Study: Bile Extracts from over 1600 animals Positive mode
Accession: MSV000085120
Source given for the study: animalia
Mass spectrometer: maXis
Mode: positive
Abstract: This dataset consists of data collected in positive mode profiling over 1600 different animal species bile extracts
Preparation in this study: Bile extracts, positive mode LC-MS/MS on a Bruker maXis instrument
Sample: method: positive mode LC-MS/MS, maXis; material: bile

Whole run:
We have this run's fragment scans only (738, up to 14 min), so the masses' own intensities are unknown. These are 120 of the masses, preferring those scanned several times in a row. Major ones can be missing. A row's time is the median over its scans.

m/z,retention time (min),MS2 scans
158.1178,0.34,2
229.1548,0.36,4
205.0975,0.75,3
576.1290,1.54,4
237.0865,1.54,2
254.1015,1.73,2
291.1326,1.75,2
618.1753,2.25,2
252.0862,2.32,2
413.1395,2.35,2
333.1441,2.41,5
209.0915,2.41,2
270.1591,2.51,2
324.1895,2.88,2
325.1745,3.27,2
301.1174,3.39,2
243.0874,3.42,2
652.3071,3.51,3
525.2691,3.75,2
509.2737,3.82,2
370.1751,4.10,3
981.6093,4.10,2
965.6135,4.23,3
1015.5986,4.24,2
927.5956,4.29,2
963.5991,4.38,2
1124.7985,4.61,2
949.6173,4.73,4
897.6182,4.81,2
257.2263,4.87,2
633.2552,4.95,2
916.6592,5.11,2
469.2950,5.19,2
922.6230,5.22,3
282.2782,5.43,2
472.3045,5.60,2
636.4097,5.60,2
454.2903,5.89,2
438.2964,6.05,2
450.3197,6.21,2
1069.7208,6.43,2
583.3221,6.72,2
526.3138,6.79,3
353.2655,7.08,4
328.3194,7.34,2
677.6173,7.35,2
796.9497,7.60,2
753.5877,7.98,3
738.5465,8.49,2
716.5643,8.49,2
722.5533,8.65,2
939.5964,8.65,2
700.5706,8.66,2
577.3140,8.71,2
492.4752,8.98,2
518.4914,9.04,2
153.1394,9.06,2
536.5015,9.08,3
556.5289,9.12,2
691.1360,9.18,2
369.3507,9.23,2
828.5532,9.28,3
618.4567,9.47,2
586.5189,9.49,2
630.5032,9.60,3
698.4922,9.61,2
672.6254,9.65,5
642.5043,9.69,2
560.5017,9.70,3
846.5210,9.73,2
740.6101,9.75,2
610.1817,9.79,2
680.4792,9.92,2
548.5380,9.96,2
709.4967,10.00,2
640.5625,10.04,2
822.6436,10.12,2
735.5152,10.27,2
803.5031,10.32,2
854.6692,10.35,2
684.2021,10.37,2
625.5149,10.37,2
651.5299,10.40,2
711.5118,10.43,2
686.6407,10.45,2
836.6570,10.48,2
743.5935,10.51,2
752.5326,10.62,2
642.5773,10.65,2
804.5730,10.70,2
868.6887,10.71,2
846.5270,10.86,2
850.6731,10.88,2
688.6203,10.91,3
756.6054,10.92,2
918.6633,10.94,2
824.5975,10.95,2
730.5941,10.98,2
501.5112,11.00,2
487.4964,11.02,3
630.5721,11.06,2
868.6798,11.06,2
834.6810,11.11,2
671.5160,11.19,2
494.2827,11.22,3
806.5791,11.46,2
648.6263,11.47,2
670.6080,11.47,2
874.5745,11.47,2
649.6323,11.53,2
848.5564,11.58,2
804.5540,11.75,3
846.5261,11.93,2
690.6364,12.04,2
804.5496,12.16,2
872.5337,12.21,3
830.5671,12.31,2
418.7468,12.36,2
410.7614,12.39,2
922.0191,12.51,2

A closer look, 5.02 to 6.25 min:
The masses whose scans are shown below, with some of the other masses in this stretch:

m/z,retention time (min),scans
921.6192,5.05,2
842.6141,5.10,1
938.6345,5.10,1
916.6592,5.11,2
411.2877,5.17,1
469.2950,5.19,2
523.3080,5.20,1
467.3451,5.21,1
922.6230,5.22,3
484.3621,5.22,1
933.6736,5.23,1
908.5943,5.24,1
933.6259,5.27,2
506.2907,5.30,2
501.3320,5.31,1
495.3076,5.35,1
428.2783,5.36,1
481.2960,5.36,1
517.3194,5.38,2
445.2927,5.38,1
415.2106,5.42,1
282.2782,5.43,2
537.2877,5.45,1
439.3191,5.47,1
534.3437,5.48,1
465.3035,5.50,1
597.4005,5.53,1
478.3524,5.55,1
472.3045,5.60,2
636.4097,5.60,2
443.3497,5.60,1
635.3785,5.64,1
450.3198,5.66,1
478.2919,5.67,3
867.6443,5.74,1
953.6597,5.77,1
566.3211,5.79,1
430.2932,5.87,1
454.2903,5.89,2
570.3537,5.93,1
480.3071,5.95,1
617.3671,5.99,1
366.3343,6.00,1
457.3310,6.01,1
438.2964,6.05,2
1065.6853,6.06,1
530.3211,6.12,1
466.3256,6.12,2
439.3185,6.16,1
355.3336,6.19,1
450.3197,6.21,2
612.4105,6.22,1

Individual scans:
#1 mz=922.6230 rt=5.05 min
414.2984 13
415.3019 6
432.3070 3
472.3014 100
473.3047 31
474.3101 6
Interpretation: Ion formula probably C52H86N2NaO10+. The selected precursor is its M+1 isotope peak.

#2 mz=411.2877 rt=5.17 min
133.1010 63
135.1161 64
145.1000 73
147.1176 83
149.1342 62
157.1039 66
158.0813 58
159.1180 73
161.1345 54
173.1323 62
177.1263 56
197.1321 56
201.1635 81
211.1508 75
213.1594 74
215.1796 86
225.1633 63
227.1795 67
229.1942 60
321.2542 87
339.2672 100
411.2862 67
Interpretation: Fragments with one fitting formula: 173.1323 C13H17+, 147.1176 C11H15+, 133.1010 C10H13+.

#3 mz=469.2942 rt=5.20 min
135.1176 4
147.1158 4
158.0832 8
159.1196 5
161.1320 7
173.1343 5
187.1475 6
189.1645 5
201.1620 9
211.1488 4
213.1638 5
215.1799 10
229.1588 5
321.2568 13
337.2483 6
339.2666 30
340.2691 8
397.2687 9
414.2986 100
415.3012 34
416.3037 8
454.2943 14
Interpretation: Ion formula probably C27H42NaO5+. This ion alone may not settle the call. Some main peaks are unassigned, so the spectrum may be mixed.

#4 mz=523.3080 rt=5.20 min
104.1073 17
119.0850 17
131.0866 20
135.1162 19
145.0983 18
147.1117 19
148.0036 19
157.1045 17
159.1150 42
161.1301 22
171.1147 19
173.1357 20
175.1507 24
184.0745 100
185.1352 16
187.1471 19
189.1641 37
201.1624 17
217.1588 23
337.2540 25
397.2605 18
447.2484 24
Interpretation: Fragments with one fitting formula: 147.1117 C6H15N2O2+, 131.0866 C10H11+, 119.0850 C9H11+, 104.1073 C5H14NO+.

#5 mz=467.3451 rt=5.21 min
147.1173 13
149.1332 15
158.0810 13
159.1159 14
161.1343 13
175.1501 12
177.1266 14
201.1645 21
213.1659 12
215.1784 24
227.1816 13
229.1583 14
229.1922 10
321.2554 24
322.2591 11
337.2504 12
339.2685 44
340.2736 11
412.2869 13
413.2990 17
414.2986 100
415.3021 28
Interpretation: Likely formula C26H43NO5 ([M+NH4]+, ion C26H47N2O5+).
Fragment ions: 414.2986 C26H40NO3+ (2 H2O + NH3 lost); 413.2990 C22H41N2O5+ (C4H6 lost); 339.2685 C24H35O+; 229.1922 C12H25N2O2+; 229.1583 C16H21O+; 215.1784 C16H23+; 201.1645 C15H21+; 177.1266 C12H17O+; 159.1159 C12H15+; 158.0810 C7H12NO3+; 149.1332 C11H17+; 147.1173 C11H15+
Structure candidates for C26H43NO5 [M+NH4]+, most likely first: glycodeoxycholic acid, CC(CCC(=O)NCC(=O)O)C1CCC2C3CCC4CC(O)CCC4(C)C3CC(O)C12C 19%; Glycoursodeoxycholic acid, CC(CCC(=O)NCC(=O)O)C1CCC2C3C(O)CC4CC(O)CCC4(C)C3CCC12C 7%; Glycohyodeoxycholic acid, CC(CCC(=O)NCC(=O)O)C1CCC2C3CC(O)C4CC(O)CCC4(C)C3CCC12C 4%; other 70%

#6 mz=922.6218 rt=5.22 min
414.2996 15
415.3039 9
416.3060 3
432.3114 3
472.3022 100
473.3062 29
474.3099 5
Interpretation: Ion formula probably C52H86N2NaO10+. The selected precursor is its M+1 isotope peak.

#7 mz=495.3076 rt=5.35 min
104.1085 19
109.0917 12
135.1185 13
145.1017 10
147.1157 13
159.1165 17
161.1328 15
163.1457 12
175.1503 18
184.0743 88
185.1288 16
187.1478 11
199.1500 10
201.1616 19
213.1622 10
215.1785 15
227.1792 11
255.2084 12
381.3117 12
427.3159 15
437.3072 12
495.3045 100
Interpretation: Fragments with one fitting formula: 161.1328 C12H17+, 159.1165 C12H15+, 145.1017 C11H13+.

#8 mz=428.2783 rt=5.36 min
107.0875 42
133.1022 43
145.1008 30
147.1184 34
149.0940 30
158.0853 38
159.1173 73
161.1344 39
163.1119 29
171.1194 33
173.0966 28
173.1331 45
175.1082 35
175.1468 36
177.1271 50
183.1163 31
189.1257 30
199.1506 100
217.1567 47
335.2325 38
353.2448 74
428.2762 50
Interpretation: Ion formula C26H38NO4+; adduct and structure open. A better scan would help confirm this.

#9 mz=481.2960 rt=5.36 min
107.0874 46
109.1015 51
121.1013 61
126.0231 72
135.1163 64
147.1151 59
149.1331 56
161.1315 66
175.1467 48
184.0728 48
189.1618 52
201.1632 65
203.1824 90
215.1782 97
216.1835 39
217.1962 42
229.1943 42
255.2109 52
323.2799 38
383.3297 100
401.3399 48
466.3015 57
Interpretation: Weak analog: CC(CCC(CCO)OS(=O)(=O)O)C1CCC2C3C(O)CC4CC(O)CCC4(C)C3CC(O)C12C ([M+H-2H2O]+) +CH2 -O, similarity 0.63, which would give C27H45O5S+. Precursor loses SO3 to 401.3399. Fragments with one fitting formula: 149.1331 C11H17+, 135.1163 C10H15+, 121.1013 C9H13+, 109.1015 C8H13+.

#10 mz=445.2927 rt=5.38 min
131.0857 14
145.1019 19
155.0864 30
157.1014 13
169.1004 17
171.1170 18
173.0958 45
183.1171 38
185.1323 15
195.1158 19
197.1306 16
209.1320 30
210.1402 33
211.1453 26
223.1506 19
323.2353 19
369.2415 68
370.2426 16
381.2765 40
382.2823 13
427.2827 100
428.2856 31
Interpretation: Ion formula C27H41O5+; adduct and structure open.
Fragment ions: 427.2827 C27H39O4+ (H2O lost); 381.2765 C26H37O2+ (CH2O2 + H2O lost); 369.2415 C24H33O3+ (C3H8O2 lost); 323.2353 C23H31O+ (C4H10O4 lost); 209.1320 C16H17+; 197.1306 C15H17+; 195.1158 C15H15+; 185.1323 C14H17+; 183.1171 C14H15+; 173.0958 C12H13O+; 171.1170 C13H15+; 169.1004 C13H13+; 157.1014 C12H13+; 155.0864 C12H11+; 145.1019 C11H13+; 131.0857 C10H11+

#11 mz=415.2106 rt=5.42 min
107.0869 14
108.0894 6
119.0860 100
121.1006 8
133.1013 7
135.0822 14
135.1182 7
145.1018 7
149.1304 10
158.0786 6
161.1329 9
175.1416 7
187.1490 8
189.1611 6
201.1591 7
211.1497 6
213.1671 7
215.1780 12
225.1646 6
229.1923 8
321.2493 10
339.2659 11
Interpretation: Ion formula C24H31O6+; adduct and structure open.
Fragment ions: 225.1646 C17H21+ (C7H10O6 lost); 215.1780 C16H23+; 187.1490 C14H19+; 161.1329 C12H17+; 145.1018 C11H13+; 133.1013 C10H13+; 121.1006 C9H13+; 119.0860 C9H11+

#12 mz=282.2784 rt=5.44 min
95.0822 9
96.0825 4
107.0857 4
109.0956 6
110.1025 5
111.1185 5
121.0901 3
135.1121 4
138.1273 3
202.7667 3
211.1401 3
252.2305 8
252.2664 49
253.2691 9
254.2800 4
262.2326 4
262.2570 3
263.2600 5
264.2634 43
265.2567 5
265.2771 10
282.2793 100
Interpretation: Ion formula C18H36NO+; adduct and structure open. A better scan would help confirm this.

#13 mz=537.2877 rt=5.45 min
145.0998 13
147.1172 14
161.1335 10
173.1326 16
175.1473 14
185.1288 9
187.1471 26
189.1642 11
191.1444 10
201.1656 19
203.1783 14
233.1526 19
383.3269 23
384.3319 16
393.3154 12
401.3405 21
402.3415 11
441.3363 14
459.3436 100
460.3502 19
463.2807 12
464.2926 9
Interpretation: Ion formula probably C27H46NaO7S+. A better scan would help confirm this.
Fragment ions: 463.2807 C25H44NaO4S+ (C2H2O3 lost); 441.3363 C27H46NaO3+ (O4S lost); 401.3405 C25H46NaO2+ (C2O5S lost); 383.3269 C25H44NaO+ (C2H2O6S lost); 201.1656 C12H25S+; 189.1642 C14H21+; 187.1471 C14H19+; 175.1473 C13H19+; 173.1326 C13H17+; 161.1335 C12H17+; 147.1172 C11H15+

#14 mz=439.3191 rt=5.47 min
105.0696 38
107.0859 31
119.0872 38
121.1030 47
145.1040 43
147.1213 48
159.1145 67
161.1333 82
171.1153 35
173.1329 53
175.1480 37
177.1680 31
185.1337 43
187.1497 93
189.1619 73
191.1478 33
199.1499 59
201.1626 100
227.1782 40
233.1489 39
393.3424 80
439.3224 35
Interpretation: Ion formula probably C29H43O3+. A better scan would help confirm this.

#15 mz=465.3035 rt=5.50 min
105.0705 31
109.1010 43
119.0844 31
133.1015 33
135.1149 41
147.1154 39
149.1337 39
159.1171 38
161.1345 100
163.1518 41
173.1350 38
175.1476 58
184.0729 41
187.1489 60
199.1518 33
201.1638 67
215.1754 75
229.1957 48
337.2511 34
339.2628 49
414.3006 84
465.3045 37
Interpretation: Fragments with one fitting formula: 159.1171 C12H15+, 133.1015 C10H13+, 109.1010 C8H13+, 105.0705 C8H9+.

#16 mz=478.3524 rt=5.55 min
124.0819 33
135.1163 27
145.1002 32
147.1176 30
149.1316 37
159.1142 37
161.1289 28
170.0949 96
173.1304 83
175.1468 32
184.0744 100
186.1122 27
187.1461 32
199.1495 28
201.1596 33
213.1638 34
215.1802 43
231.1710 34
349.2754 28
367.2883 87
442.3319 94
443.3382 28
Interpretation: Precursor loses 2 H2O to 442.3319. Fragments with one fitting formula: 147.1176 C11H15+, 135.1163 C10H15+.

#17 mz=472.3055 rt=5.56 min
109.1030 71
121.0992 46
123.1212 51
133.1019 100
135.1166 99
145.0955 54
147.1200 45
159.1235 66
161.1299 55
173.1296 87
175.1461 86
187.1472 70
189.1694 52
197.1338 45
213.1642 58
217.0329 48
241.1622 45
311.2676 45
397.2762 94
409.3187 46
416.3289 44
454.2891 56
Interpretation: Ion formula probably C26H43NNaO5+. A better scan would help confirm this.
Fragment ions: 454.2891 C26H41NNaO4+ (H2O lost); 397.2762 C26H37O3+; 213.1642 C16H21+; 197.1338 C15H17+; 187.1472 C14H19+; 135.1166 C10H15+; 133.1019 C10H13+

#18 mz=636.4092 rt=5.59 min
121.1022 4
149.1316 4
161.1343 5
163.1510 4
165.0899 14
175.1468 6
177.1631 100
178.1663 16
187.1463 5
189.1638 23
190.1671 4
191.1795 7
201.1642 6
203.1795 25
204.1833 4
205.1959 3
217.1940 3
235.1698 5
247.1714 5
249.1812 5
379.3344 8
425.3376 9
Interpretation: Likely formula C35H54O9 ([M+NH4]+, ion C35H58NO9+).
Fragment ions: 425.3376 C29H45O2+; 379.3344 C28H43+; 235.1698 C15H23O2+; 203.1795 C15H23+; 201.1642 C15H21+; 191.1795 C14H23+; 189.1638 C14H21+; 177.1631 C13H21+; 175.1468 C13H19+; 165.0899 C10H13O2+; 149.1316 C11H17+; 121.1022 C9H13+

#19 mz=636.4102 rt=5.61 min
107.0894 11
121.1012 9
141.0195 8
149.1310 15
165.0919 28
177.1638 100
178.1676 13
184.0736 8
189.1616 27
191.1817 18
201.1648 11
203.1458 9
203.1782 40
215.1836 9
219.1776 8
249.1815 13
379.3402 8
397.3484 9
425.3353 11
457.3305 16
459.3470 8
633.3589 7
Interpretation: Ion formula probably C35H58NO9+.
Fragment ions: 459.3470 C29H47O4+ (C6H11NO5 lost); 457.3305 C29H45O4+ (C6H13NO5 lost); 397.3484 C28H45O+; 203.1782 C15H23+; 201.1648 C15H21+; 177.1638 C13H21+; 165.0919 C10H13O2+; 149.1310 C11H17+; 121.1012 C9H13+
Structure candidates for C35H54O9 [M+NH4]+, most likely first: CC1(C)CCC2C(=O)CC3(C)C(=CCC4C5(C)CCC(OC6OC(C(=O)O)C(O)C(O)C6O)C(C)(CO)C5CCC43C)C2C1 21%; other 79%

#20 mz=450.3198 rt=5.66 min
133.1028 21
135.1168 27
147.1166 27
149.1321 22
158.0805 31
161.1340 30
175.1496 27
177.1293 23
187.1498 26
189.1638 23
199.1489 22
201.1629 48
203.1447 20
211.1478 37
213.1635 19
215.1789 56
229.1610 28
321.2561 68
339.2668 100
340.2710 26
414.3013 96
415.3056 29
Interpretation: Likely Glycoursodeoxycholic acid, CC(CCC(=O)NCC(=O)O)C1CCC2C3C(O)CC4CC(O)CCC4(C)C3CCC12C (C26H43NO5, [M+H]+).
Fragment ions: 414.3013 C26H40NO3+ (2 H2O lost); 339.2668 C24H35O+; 321.2561 C24H33+; 215.1789 C16H23+; 213.1635 C16H21+; 211.1478 C16H19+; 201.1629 C15H21+; 199.1489 C15H19+; 189.1638 C14H21+; 158.0805 C7H12NO3+; 149.1321 C11H17+; 147.1166 C11H15+; 135.1168 C10H15+
Structure candidates for C26H43NO5 [M+H]+, most likely first: Glycoursodeoxycholic acid, CC(CCC(=O)NCC(=O)O)C1CCC2C3C(O)CC4CC(O)CCC4(C)C3CCC12C 82%; glycodeoxycholic acid, CC(CCC(=O)NCC(=O)O)C1CCC2C3CCC4CC(O)CCC4(C)C3CC(O)C12C 3%; other 15%

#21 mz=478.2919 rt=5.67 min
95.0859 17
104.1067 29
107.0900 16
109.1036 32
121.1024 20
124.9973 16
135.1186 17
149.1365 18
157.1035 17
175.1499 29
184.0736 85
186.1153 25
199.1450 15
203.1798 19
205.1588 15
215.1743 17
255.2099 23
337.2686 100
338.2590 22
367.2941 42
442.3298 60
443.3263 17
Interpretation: Ion formula probably C23H45NO7P+.

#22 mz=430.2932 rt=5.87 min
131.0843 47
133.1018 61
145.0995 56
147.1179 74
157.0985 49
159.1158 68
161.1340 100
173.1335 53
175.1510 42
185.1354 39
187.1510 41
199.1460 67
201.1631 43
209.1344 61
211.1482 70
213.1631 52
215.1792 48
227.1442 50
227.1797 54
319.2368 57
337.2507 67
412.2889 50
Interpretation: Ion formula C26H40NO4+; adduct and structure open. Likely class: Steroids and steroid derivatives.
Fragment ions: 337.2507 C24H33O+ (C2H7NO3 lost); 227.1797 C17H23+; 227.1442 C16H19O+; 215.1792 C16H23+; 213.1631 C16H21+; 211.1482 C16H19+; 201.1631 C15H21+; 173.1335 C13H17+; 159.1158 C12H15+; 147.1179 C11H15+; 133.1018 C10H13+; 131.0843 C10H11+

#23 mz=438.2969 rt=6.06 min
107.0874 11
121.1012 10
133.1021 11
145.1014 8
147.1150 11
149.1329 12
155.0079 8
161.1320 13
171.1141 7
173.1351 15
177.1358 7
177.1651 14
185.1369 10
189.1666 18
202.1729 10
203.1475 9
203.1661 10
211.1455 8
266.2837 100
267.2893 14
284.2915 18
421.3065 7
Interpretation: A weak lead: LPE O-16:1, C21H44NO6P, [M+H]+.
Fragment ions: 266.2837 C18H36N+ (C3H9O6P lost); 211.1455 C9H24O3P+; 161.1320 C12H17+; 149.1329 C11H17+; 145.1014 C11H13+; 133.1021 C10H13+; 121.1012 C9H13+

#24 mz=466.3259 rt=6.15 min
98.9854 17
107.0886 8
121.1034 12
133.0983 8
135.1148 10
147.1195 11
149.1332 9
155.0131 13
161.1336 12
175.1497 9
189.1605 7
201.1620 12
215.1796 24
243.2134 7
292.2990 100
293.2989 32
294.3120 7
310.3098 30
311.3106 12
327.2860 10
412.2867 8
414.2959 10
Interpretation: Likely the lipid LPE O-18:1 (C23H48NO6P, [M+H]+). A better scan would help confirm this.
Fragment ions: 414.2959 C19H45NO6P+ (C4H4 lost); 310.3098 C20H40NO+ (C3H9O5P lost); 292.2990 C20H38N+; 215.1796 C16H23+; 201.1620 C15H21+; 161.1336 C12H17+; 149.1332 C11H17+

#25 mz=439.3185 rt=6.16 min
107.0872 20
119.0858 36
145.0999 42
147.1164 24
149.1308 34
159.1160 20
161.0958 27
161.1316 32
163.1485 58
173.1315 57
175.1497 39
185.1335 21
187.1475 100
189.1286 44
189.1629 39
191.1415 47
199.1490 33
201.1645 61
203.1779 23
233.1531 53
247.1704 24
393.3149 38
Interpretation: Ion formula C29H43O3+; adduct and structure open.
Fragment ions: 393.3149 C28H41O+ (CH2O2 lost); 247.1704 C16H23O2+ (C13H20O lost); 233.1531 C15H21O2+; 203.1779 C15H23+; 201.1645 C15H21+; 199.1490 C15H19+; 191.1415 C13H19O+; 189.1629 C14H21+; 189.1286 C13H17O+; 187.1475 C14H19+; 185.1335 C14H17+; 173.1315 C13H17+; 163.1485 C12H19+; 161.1316 C12H17+; 161.0958 C11H13O+; 159.1160 C12H15+; 147.1164 C11H15+; 145.0999 C11H13+; 119.0858 C9H11+

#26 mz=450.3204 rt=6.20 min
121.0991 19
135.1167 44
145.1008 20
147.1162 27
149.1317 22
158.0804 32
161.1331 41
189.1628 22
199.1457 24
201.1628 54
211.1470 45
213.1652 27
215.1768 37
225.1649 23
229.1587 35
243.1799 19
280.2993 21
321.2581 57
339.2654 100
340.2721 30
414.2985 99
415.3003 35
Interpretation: Likely Glycoursodeoxycholic acid, CC(CCC(=O)NCC(=O)O)C1CCC2C3C(O)CC4CC(O)CCC4(C)C3CCC12C (C26H43NO5, [M+H]+). Likely class: Steroids and steroid derivatives.
Fragment ions: 414.2985 C26H40NO3+ (2 H2O lost); 339.2654 C24H35O+; 321.2581 C24H33+; 280.2993 C19H38N+ (C7H6O5 lost); 229.1587 C16H21O+; 225.1649 C17H21+; 213.1652 C16H21+; 211.1470 C16H19+; 201.1628 C15H21+; 189.1628 C14H21+; 161.1331 C12H17+; 158.0804 C7H12NO3+; 149.1317 C11H17+; 147.1162 C11H15+; 145.1008 C11H13+; 135.1167 C10H15+
Structure candidates for C26H43NO5 [M+H]+, most likely first: Glycoursodeoxycholic acid, CC(CCC(=O)NCC(=O)O)C1CCC2C3C(O)CC4CC(O)CCC4(C)C3CCC12C 82%; glycodeoxycholic acid, CC(CCC(=O)NCC(=O)O)C1CCC2C3CCC4CC(O)CCC4(C)C3CC(O)C12C 3%; other 15%

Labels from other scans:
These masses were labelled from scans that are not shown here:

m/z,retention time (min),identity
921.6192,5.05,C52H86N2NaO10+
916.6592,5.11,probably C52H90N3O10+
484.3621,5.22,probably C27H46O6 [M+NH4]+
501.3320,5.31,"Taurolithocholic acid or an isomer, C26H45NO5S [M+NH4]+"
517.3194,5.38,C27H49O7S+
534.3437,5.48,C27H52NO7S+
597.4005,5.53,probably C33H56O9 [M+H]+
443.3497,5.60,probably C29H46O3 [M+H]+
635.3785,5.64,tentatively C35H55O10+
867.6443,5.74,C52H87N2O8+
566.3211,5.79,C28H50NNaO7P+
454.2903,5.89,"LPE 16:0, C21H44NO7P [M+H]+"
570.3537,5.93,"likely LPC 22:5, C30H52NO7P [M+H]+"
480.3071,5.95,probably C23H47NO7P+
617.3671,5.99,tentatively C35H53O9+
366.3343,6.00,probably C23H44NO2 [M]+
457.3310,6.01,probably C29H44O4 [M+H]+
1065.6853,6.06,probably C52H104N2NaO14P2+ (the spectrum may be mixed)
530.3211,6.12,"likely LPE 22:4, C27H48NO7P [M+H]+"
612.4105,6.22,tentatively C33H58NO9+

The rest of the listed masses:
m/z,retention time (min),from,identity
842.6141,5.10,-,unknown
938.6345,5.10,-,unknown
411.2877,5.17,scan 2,unknown
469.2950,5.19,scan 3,tentatively C27H42NaO5+ (the spectrum may be mixed)
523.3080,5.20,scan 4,unknown
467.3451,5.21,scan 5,probably C26H43NO5 [M+NH4]+
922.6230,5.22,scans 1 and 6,perhaps an isotope peak of C52H86N2NaO10+
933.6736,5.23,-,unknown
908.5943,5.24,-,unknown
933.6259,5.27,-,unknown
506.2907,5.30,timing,probably [M+Na]+ of the molecule that gives 501.3320 (Taurolithocholic acid or an isomer)
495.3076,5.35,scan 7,unknown
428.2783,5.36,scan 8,probably C26H38NO4+
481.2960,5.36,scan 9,unknown
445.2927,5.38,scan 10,C27H41O5+
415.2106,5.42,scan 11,C24H31O6+
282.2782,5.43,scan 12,probably C18H36NO+
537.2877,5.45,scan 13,tentatively C27H46NaO7S+
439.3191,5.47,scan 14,tentatively C29H43O3+
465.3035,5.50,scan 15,unknown
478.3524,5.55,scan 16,unknown
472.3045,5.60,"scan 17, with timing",probably [M+Na]+ of the molecule that gives 450.3198 (likely Glycoursodeoxycholic acid)
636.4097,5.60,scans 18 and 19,probably C35H54O9 [M+NH4]+
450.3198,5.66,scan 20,"likely Glycoursodeoxycholic acid, C26H43NO5 [M+H]+"
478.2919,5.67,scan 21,tentatively C23H45NO7P+
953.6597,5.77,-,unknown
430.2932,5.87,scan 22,C26H40NO4+
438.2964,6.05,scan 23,"tentatively LPE O-16:1, C21H44NO6P [M+H]+"
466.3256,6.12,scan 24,"likely LPE O-18:1, C23H48NO6P [M+H]+"
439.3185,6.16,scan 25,C29H43O3+
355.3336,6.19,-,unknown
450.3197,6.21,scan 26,"likely Glycoursodeoxycholic acid, C26H43NO5 [M+H]+"

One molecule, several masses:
- At 5.31 min, 2 masses probably come from one molecule, Taurolithocholic acid or an isomer (C26H45NO5S): 501.3320 [M+NH4]+ and 506.2907 [M+Na]+.
- At 5.66 min, 2 masses probably come from one molecule, likely Glycoursodeoxycholic acid (C26H43NO5): 450.3198 [M+H]+ and 472.3045 [M+Na]+.